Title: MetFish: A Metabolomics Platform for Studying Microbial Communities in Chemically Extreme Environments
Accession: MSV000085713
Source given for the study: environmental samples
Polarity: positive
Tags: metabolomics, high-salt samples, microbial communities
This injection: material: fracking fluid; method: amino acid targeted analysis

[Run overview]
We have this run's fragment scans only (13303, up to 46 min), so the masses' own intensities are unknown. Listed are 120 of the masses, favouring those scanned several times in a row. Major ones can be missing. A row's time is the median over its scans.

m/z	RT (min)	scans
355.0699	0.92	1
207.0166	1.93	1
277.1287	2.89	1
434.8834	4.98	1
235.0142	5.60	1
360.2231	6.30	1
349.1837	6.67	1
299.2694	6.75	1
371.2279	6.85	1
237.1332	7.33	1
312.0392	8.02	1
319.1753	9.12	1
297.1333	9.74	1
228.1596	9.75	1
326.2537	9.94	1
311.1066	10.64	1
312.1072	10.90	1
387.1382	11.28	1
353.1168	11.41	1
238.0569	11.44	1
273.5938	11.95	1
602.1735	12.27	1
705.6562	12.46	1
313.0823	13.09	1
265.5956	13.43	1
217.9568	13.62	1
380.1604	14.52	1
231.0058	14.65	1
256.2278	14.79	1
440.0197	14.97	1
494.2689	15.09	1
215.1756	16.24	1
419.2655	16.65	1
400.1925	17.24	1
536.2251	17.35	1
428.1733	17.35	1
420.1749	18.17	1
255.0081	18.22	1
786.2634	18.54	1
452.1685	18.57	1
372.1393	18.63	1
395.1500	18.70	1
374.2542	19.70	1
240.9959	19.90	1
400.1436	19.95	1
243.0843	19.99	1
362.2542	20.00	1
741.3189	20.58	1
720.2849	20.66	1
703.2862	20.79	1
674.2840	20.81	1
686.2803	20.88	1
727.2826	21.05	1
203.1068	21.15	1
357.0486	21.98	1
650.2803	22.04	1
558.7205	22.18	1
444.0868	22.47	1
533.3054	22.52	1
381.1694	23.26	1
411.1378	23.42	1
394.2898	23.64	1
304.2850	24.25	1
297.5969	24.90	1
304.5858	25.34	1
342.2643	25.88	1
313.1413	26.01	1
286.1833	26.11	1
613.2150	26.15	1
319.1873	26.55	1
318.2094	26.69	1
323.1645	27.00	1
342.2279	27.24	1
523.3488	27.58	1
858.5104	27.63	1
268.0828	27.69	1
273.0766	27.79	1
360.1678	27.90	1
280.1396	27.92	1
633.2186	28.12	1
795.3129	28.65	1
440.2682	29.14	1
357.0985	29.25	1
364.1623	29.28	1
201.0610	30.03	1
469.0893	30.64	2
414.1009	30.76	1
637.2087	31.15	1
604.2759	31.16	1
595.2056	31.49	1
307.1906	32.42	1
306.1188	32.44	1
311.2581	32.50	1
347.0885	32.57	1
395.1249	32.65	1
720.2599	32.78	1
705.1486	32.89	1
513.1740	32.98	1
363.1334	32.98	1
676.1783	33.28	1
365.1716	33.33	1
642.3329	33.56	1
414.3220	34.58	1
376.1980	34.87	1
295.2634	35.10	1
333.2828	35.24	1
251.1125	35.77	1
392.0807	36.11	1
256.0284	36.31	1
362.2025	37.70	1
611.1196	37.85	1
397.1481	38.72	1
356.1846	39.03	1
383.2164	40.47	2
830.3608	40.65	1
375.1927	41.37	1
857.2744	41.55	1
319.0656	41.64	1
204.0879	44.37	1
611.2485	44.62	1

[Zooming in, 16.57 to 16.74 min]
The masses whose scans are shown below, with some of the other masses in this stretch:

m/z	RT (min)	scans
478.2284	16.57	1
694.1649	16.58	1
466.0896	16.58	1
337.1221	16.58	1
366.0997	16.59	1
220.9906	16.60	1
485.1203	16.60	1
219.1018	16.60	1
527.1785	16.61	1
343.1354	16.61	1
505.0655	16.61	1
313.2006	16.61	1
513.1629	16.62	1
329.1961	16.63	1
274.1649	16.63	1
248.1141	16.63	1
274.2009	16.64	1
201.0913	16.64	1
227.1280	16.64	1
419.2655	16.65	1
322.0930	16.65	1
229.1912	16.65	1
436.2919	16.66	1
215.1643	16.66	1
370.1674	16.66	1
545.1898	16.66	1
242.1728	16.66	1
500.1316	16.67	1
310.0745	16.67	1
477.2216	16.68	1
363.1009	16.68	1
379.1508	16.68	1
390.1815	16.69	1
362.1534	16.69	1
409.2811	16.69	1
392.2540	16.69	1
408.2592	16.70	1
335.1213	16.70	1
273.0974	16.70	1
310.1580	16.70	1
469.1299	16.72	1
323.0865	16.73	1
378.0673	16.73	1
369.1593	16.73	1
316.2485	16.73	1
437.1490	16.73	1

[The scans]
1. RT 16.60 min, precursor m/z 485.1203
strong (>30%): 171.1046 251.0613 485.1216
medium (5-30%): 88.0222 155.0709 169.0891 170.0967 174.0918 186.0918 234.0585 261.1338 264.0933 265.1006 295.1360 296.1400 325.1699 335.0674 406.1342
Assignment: Best ion formula, uncertain: C24H25N2O5S2+. Confidence 0.54.
Assigned peaks:
- m/z 485.1216 C24H25N2O5S2+ precursor
- m/z 325.1699 C20H23NO3+•
- m/z 295.1360 C22H17N+•
- m/z 264.0933 C13H16N2O2S+•
- m/z 234.0585 C12H12NO2S+
- m/z 186.0918 C12H12NO+
- m/z 169.0891 C12H11N+•
- m/z 155.0709 C8H11O3+
- m/z 88.0222 C3H6NS+

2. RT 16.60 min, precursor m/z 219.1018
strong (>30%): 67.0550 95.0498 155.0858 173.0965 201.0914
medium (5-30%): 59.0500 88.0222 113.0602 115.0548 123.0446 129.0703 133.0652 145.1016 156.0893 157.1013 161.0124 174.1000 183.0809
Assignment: The ion is C13H15O3+. Confidence 0.99.
Assigned peaks:
- m/z 201.0914 C13H13O2+ loss of H2O
- m/z 183.0809 C13H11O+ loss of 2 H2O
- m/z 173.0965 C12H13O+ loss of CH2O2
- m/z 157.1013 C12H13+ loss of CH2O3
- m/z 155.0858 C12H11+ loss of CH2O2 + H2O
- m/z 145.1016 C11H13+ loss of C2H2O3
- m/z 133.0652 C9H9O+ loss of C4H6O2
- m/z 129.0703 C10H9+ loss of C3H6O3
- m/z 123.0446 C7H7O2+ loss of C6H8O
- m/z 115.0548 C9H7+ loss of C4H8O3
- m/z 113.0602 C6H9O2+ loss of C7H6O
- m/z 95.0498 C6H7O+ loss of C7H8O2
- m/z 67.0550 C5H7+ loss of C8H8O3
- m/z 59.0500 C3H7O+ loss of C10H8O2

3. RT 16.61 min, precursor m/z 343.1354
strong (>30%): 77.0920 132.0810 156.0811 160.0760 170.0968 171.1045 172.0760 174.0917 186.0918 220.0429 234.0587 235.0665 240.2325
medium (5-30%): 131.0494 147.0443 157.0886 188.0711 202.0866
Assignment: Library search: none. Formula: undetermined. By mass alone: 132.0810 C9H10N+.

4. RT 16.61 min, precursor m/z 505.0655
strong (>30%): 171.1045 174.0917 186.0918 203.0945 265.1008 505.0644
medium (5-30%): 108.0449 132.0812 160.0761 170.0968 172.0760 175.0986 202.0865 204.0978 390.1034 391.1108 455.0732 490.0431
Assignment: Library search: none. Formula: undetermined. By mass alone: 132.0812 C9H10N+, 108.0449 C6H6NO+.

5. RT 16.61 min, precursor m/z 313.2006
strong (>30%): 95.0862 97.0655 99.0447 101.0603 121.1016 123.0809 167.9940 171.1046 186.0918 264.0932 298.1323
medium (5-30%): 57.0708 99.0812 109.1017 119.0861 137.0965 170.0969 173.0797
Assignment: Best ion formula, uncertain: C17H29O5+. This spectrum alone may not be enough to confirm it. Confidence 0.57.
Assigned peaks:
- m/z 137.0965 C9H13O+ loss of C8H16O4
- m/z 123.0809 C8H11O+ loss of C9H18O4
- m/z 121.1016 C9H13+ loss of C8H16O5
- m/z 119.0861 C9H11+ loss of C8H18O5
- m/z 109.1017 C8H13+
- m/z 101.0603 C5H9O2+
- m/z 99.0812 C6H11O+
- m/z 99.0447 C5H7O2+
- m/z 97.0655 C6H9O+
- m/z 95.0862 C7H11+
- m/z 57.0708 C4H9+

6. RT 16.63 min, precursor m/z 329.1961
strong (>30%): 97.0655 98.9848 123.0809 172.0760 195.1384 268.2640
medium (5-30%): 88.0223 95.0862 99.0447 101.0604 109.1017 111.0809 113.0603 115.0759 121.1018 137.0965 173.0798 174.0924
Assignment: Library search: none. Formula: undetermined. By mass alone: 123.0809 C8H11O+, 121.1018 C9H13+, 115.0759 C6H11O2+, 113.0603 C6H9O2+, 111.0809 C7H11O+, 109.1017 C8H13+, 101.0604 C5H9O2+, 99.0447 C5H7O2+, 97.0655 C6H9O+, 95.0862 C7H11+.

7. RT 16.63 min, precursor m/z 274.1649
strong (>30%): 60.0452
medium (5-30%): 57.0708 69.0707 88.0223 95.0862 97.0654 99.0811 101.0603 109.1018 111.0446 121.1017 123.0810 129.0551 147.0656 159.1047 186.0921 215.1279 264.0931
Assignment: Best ion formula, uncertain: C13H24NO5+. Confidence 0.67.
Assigned peaks:
- m/z 215.1279 C11H19O4+ loss of C2H5NO
- m/z 186.0921 C12H12NO+
- m/z 159.1047 C11H13N+•
- m/z 147.0656 C6H11O4+ loss of C7H13NO
- m/z 129.0551 C6H9O3+ loss of C7H15NO2
- m/z 123.0810 C8H11O+ loss of C5H13NO4
- m/z 121.1017 C9H13+ loss of C4H11NO5
- m/z 111.0446 C6H7O2+ loss of C7H17NO3
- m/z 109.1018 C8H13+ loss of C5H11NO5
- m/z 101.0603 C5H9O2+ loss of C8H15NO3
- m/z 99.0811 C6H11O+ loss of C7H13NO4
- m/z 97.0654 C6H9O+ loss of C7H15NO4
- m/z 95.0862 C7H11+ loss of C6H13NO5
- m/z 69.0707 C5H9+
- m/z 60.0452 C2H6NO+
- m/z 57.0708 C4H9+

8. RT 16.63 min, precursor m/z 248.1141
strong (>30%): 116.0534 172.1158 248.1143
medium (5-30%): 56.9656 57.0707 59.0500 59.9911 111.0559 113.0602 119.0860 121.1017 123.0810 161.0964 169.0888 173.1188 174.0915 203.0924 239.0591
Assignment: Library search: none. Ranked ion formulas (unconfirmed): C11H22NOS2+, score 0.44. Neutral losses: CH3NO to 203.0924. By mass alone: 113.0602 C6H9O2+, 111.0559 C5H7N2O+, 59.0500 C3H7O+, 57.0707 C4H9+.

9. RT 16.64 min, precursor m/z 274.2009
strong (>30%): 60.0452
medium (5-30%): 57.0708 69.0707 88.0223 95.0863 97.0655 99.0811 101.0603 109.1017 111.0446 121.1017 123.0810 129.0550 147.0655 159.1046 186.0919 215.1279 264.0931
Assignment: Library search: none. Ranked ion formulas (unconfirmed): C14H28NO4+, score 0.29. Neutral losses: C3H9N to 215.1279. By mass alone: 129.0550 C6H9O3+, 109.1017 C8H13+, 101.0603 C5H9O2+, 99.0811 C6H11O+, 97.0655 C6H9O+, 95.0863 C7H11+, 69.0707 C5H9+, 60.0452 C2H6NO+, 57.0708 C4H9+.

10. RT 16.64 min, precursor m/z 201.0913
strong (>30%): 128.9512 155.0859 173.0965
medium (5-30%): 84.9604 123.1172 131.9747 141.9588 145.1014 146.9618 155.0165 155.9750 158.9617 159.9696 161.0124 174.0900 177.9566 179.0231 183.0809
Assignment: The ion is C13H13O2+. Some main peaks are unassigned, so the spectrum may be mixed.

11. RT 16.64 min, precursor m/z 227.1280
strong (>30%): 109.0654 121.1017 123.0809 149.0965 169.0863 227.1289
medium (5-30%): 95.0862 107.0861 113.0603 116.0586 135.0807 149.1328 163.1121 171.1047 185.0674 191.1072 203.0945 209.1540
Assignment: Ion C12H19O4+, likely [M+H]+ of C12H18O4; structure open. Confidence 0.82.
Assigned peaks:
- m/z 227.1289 C12H19O4+ precursor
- m/z 191.1072 C12H15O2+ loss of 2 H2O
- m/z 169.0863 C9H13O3+ loss of C3H6O
- m/z 163.1121 C11H15O+ loss of CH2O2 + H2O
- m/z 149.1328 C11H17+ loss of CH2O4
- m/z 149.0965 C10H13O+ loss of C2H6O3
- m/z 135.0807 C9H11O+ loss of C3H8O3
- m/z 123.0809 C8H11O+ loss of C4H8O3
- m/z 121.1017 C9H13+ loss of C3H6O4
- m/z 113.0603 C6H9O2+ loss of C6H10O2
- m/z 109.0654 C7H9O+ loss of C5H10O3
- m/z 107.0861 C8H11+ loss of C4H8O4
- m/z 95.0862 C7H11+ loss of C5H8O4

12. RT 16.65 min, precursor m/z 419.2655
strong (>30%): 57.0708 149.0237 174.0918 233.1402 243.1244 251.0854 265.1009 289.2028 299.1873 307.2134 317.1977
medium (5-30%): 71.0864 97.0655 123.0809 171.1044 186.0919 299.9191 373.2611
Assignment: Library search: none. Ranked ion formulas (unconfirmed): C21H39O8+, score 0.60; C22H35N4O4+, score 0.39. If right, neutral C21H38O8, [M+H]+. Assuming C21H39O8+: assigned ions: 373.2611 C20H37O6+, 317.1977 C16H29O6+, 307.2134 C15H31O6+, 299.1873 C16H27O5+, 289.2028 C15H29O5+, 243.1244 C12H19O5+, 233.1402 C11H21O5+, 149.0237 C8H5O3+, 123.0809 C8H11O+, 97.0655 C6H9O+, 71.0864 C5H11+, 57.0708 C4H9+. Neutral losses: CH2O2 to 373.2611.

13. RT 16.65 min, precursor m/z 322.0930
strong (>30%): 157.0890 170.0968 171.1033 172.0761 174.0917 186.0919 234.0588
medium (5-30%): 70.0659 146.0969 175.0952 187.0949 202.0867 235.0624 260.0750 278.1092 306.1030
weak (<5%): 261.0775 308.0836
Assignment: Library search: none. Ranked ion formulas (unconfirmed): C15H16NO7+, score 0.86. Assuming C15H16NO7+: fragment formulas: 202.0867 C12H12NO2+, 186.0919 C12H12NO+, 172.0761 C11H10NO+, 146.0969 C10H12N+, 70.0659 C4H8N+.

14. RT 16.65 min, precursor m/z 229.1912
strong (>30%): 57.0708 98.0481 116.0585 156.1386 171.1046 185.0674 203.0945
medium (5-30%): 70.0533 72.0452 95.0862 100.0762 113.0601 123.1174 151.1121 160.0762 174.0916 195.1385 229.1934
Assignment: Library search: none. Ranked ion formulas (unconfirmed): C12H25N2O2+, score 0.28. By mass alone: 123.1174 C9H15+, 113.0601 C6H9O2+, 100.0762 C5H10NO+, 95.0862 C7H11+, 72.0452 C3H6NO+, 57.0708 C4H9+.

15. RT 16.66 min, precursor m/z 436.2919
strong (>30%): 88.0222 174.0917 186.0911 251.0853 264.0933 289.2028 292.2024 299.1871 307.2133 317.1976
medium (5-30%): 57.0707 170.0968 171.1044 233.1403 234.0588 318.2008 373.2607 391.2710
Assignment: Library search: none. Formula: undetermined. Neutral losses: CH3NO to 391.2710. By mass alone: 57.0707 C4H9+.

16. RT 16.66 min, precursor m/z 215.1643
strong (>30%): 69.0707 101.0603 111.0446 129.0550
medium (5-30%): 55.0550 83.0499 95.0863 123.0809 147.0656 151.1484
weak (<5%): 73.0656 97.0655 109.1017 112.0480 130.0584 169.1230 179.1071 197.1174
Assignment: Ion C12H23O3+, likely [M+H]+ of C12H22O3; structure open. Confidence 0.91.
Assigned peaks:
- m/z 151.1484 C11H19+ loss of CH2O2 + H2O
- m/z 129.0550 C6H9O3+ loss of C6H14
- m/z 111.0446 C6H7O2+
- m/z 101.0603 C5H9O2+ loss of C7H14O
- m/z 95.0863 C7H11+ loss of C5H12O3
- m/z 83.0499 C5H7O+ loss of C7H16O2
- m/z 69.0707 C5H9+ loss of C7H14O3
- m/z 55.0550 C4H7+ loss of C8H16O3

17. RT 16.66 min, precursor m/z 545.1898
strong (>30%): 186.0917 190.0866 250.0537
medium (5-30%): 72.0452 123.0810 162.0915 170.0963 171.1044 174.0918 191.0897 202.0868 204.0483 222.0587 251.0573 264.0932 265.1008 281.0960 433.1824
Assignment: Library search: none. Formula: undetermined. By mass alone: 123.0810 C8H11O+, 72.0452 C3H6NO+.

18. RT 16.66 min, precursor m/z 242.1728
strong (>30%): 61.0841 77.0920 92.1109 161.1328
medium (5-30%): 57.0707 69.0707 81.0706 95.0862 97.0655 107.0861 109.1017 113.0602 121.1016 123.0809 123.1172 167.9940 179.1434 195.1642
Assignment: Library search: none. Formula: undetermined. By mass alone: 57.0707 C4H9+.

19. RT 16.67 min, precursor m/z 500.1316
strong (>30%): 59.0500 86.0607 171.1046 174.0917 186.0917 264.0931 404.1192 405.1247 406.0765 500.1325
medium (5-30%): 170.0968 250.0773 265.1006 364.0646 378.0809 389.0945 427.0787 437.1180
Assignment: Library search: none. Formula: undetermined. By mass alone: 86.0607 C4H8NO+, 59.0500 C3H7O+.

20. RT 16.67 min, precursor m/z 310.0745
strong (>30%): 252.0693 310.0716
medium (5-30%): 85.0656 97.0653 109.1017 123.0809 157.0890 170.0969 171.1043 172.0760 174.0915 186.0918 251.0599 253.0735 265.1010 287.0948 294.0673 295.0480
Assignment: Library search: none. Ranked ion formulas (unconfirmed): C14H16NO5S+, score 0.39. By mass alone: 123.0809 C8H11O+, 109.1017 C8H13+, 97.0653 C6H9O+, 85.0656 C5H9O+.

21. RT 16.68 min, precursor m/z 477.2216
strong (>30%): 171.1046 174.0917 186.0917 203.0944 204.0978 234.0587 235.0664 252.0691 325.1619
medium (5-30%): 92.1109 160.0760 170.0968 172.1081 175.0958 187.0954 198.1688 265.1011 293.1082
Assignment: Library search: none. Formula: undetermined.

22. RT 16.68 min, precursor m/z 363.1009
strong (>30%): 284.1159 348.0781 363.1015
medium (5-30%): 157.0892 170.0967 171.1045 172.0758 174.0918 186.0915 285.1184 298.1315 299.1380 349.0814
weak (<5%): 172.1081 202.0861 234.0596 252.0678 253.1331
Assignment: Ion C17H19N2O5S+, likely [M+H]+ of C17H18N2O5S; structure open. Confidence 0.72.
Assigned peaks:
- m/z 363.1015 C17H19N2O5S+ precursor
- m/z 348.0781 C16H16N2O5S+•
- m/z 298.1315 C17H18N2O3+•
- m/z 284.1159 C16H16N2O3+•
- m/z 234.0596 C12H12NO2S+ loss of C5H7NO3
- m/z 186.0915 C12H12NO+ loss of C5H7NO4S
- m/z 172.0758 C11H10NO+ loss of C6H9NO4S
- m/z 157.0892 C11H11N+•
Candidates, with the chance of each:
- CN(C)c1cccc2c(S(=O)(=O)N3C(=O)CCC3C(=O)O)cccc12 as [M+H]+ (in silico): 0.06
- CN(C)c1cccc2c(S(=O)(=O)NC(CCC(=O)O)C(=O)O)cccc12 as [M+H-H2O]+: 0.05
- not listed: 0.89

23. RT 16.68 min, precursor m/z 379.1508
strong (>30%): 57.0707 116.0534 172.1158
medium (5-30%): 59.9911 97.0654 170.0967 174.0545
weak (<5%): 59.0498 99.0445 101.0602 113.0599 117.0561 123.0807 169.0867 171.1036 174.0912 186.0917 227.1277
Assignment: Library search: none. Ranked ion formulas (unconfirmed): C19H27N2O2S2+, score 0.16. By mass alone: 97.0654 C6H9O+, 57.0707 C4H9+.

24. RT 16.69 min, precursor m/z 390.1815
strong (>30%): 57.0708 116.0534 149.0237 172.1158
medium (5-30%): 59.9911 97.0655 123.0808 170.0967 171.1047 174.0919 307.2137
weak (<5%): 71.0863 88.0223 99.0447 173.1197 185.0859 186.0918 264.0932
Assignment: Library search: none. Formula: undetermined. By mass alone: 123.0808 C8H11O+, 97.0655 C6H9O+, 57.0708 C4H9+.

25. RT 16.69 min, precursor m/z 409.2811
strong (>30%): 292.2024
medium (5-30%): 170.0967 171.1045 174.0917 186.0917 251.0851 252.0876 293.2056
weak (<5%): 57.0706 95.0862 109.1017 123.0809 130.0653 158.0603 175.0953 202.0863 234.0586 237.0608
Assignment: Best ion formula, uncertain: C21H37N4O4+. Another ion of the same compound would help confirm this. Confidence 0.86.
Assigned peaks:
- m/z 292.2024 C16H26N3O2+ loss of C5H11NO2
- m/z 186.0917 C12H12NO+

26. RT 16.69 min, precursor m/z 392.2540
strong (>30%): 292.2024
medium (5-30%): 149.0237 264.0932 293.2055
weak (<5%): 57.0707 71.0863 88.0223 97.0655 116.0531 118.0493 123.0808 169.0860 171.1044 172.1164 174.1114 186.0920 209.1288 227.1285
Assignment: Ion C21H34N3O4+, likely [M+H]+ of C21H33N3O4; structure open. Confidence 0.93.
Assigned peaks:
- m/z 292.2024 C16H26N3O2+ loss of C5H8O2
- m/z 227.1285 C12H19O4+ loss of C9H15N3
- m/z 209.1288 C11H17N2O2+ loss of C10H17NO2
- m/z 149.0237 C8H5O3+
- m/z 57.0707 C4H9+

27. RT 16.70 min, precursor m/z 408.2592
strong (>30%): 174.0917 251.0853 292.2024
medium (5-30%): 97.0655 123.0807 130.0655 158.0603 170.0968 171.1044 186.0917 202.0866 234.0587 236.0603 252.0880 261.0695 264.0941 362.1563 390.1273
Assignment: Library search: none. Formula: undetermined. By mass alone: 130.0655 C9H8N+, 97.0655 C6H9O+.

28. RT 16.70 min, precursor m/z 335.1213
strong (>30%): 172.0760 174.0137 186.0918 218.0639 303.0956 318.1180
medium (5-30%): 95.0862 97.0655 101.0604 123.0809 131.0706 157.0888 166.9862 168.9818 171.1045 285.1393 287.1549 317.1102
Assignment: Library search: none. Formula: undetermined. Neutral losses: CH4O to 303.0956. By mass alone: 123.0809 C8H11O+, 101.0604 C5H9O2+, 97.0655 C6H9O+, 95.0862 C7H11+.

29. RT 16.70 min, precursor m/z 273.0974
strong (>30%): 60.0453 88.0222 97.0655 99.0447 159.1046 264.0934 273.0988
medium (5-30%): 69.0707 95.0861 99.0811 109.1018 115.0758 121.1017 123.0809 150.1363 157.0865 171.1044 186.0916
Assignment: Best ion formula, uncertain: C12H17O7+. Confidence 0.57.
Assigned peaks:
- m/z 273.0988 C12H17O7+ precursor
- m/z 157.0865 C8H13O3+ loss of C4H4O4
- m/z 123.0809 C8H11O+ loss of C4H6O6
- m/z 121.1017 C9H13+ loss of C3H4O7
- m/z 115.0758 C6H11O2+ loss of C6H6O5
- m/z 109.1018 C8H13+ loss of C4H4O7
- m/z 99.0811 C6H11O+ loss of C6H6O6
- m/z 99.0447 C5H7O2+ loss of C7H10O5
- m/z 97.0655 C6H9O+ loss of C6H8O6
- m/z 95.0861 C7H11+ loss of C5H6O7
- m/z 69.0707 C5H9+

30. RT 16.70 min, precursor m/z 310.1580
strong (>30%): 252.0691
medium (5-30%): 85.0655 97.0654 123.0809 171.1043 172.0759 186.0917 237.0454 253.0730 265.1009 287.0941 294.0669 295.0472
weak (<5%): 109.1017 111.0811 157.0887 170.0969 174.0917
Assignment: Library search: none. Formula: undetermined. Neutral losses: C2H7N to 265.1009. By mass alone: 123.0809 C8H11O+, 97.0654 C6H9O+, 85.0655 C5H9O+.

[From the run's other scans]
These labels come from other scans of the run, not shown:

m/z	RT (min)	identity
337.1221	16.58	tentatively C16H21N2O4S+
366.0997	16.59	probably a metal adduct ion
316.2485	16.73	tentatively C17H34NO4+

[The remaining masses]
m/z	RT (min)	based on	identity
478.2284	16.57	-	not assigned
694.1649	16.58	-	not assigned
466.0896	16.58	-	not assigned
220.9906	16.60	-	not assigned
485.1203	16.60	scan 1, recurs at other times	tentatively C24H25N2O5S2+ (perhaps background, or a peak's tail)
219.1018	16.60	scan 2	C13H15O3+
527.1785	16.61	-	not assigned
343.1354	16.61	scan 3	not assigned
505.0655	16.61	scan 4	not assigned
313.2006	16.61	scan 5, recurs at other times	tentatively C17H29O5+ (perhaps background, or a peak's tail)
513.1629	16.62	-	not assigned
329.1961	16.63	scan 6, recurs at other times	not assigned (perhaps background, or a peak's tail)
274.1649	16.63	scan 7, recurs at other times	tentatively C13H24NO5+ (perhaps background, or a peak's tail)
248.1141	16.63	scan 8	not assigned
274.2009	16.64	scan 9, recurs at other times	not assigned (perhaps background, or a peak's tail)
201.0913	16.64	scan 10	probably C13H13O2+ (the spectrum may be mixed)
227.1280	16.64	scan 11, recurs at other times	probably C12H18O4 [M+H]+ (perhaps background, or a peak's tail)
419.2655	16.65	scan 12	not assigned
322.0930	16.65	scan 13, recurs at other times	not assigned (perhaps background, or a peak's tail)
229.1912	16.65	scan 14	not assigned
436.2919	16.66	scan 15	not assigned
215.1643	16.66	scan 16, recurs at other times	probably C12H22O3 [M+H]+ (perhaps background, or a peak's tail)
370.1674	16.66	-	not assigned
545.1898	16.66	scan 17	not assigned
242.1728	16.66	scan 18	not assigned
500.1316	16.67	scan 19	not assigned
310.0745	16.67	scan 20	not assigned
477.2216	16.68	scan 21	not assigned
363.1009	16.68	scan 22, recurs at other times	probably C17H18N2O5S [M+H]+ (perhaps background, or a peak's tail)
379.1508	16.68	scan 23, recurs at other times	not assigned (perhaps background, or a peak's tail)
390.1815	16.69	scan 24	not assigned
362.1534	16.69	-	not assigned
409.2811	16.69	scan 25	tentatively C21H37N4O4+
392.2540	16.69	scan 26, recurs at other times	probably C21H33N3O4 [M+H]+ (perhaps background, or a peak's tail)
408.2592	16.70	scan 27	not assigned
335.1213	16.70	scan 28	not assigned
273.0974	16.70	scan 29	tentatively C12H17O7+
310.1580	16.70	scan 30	not assigned
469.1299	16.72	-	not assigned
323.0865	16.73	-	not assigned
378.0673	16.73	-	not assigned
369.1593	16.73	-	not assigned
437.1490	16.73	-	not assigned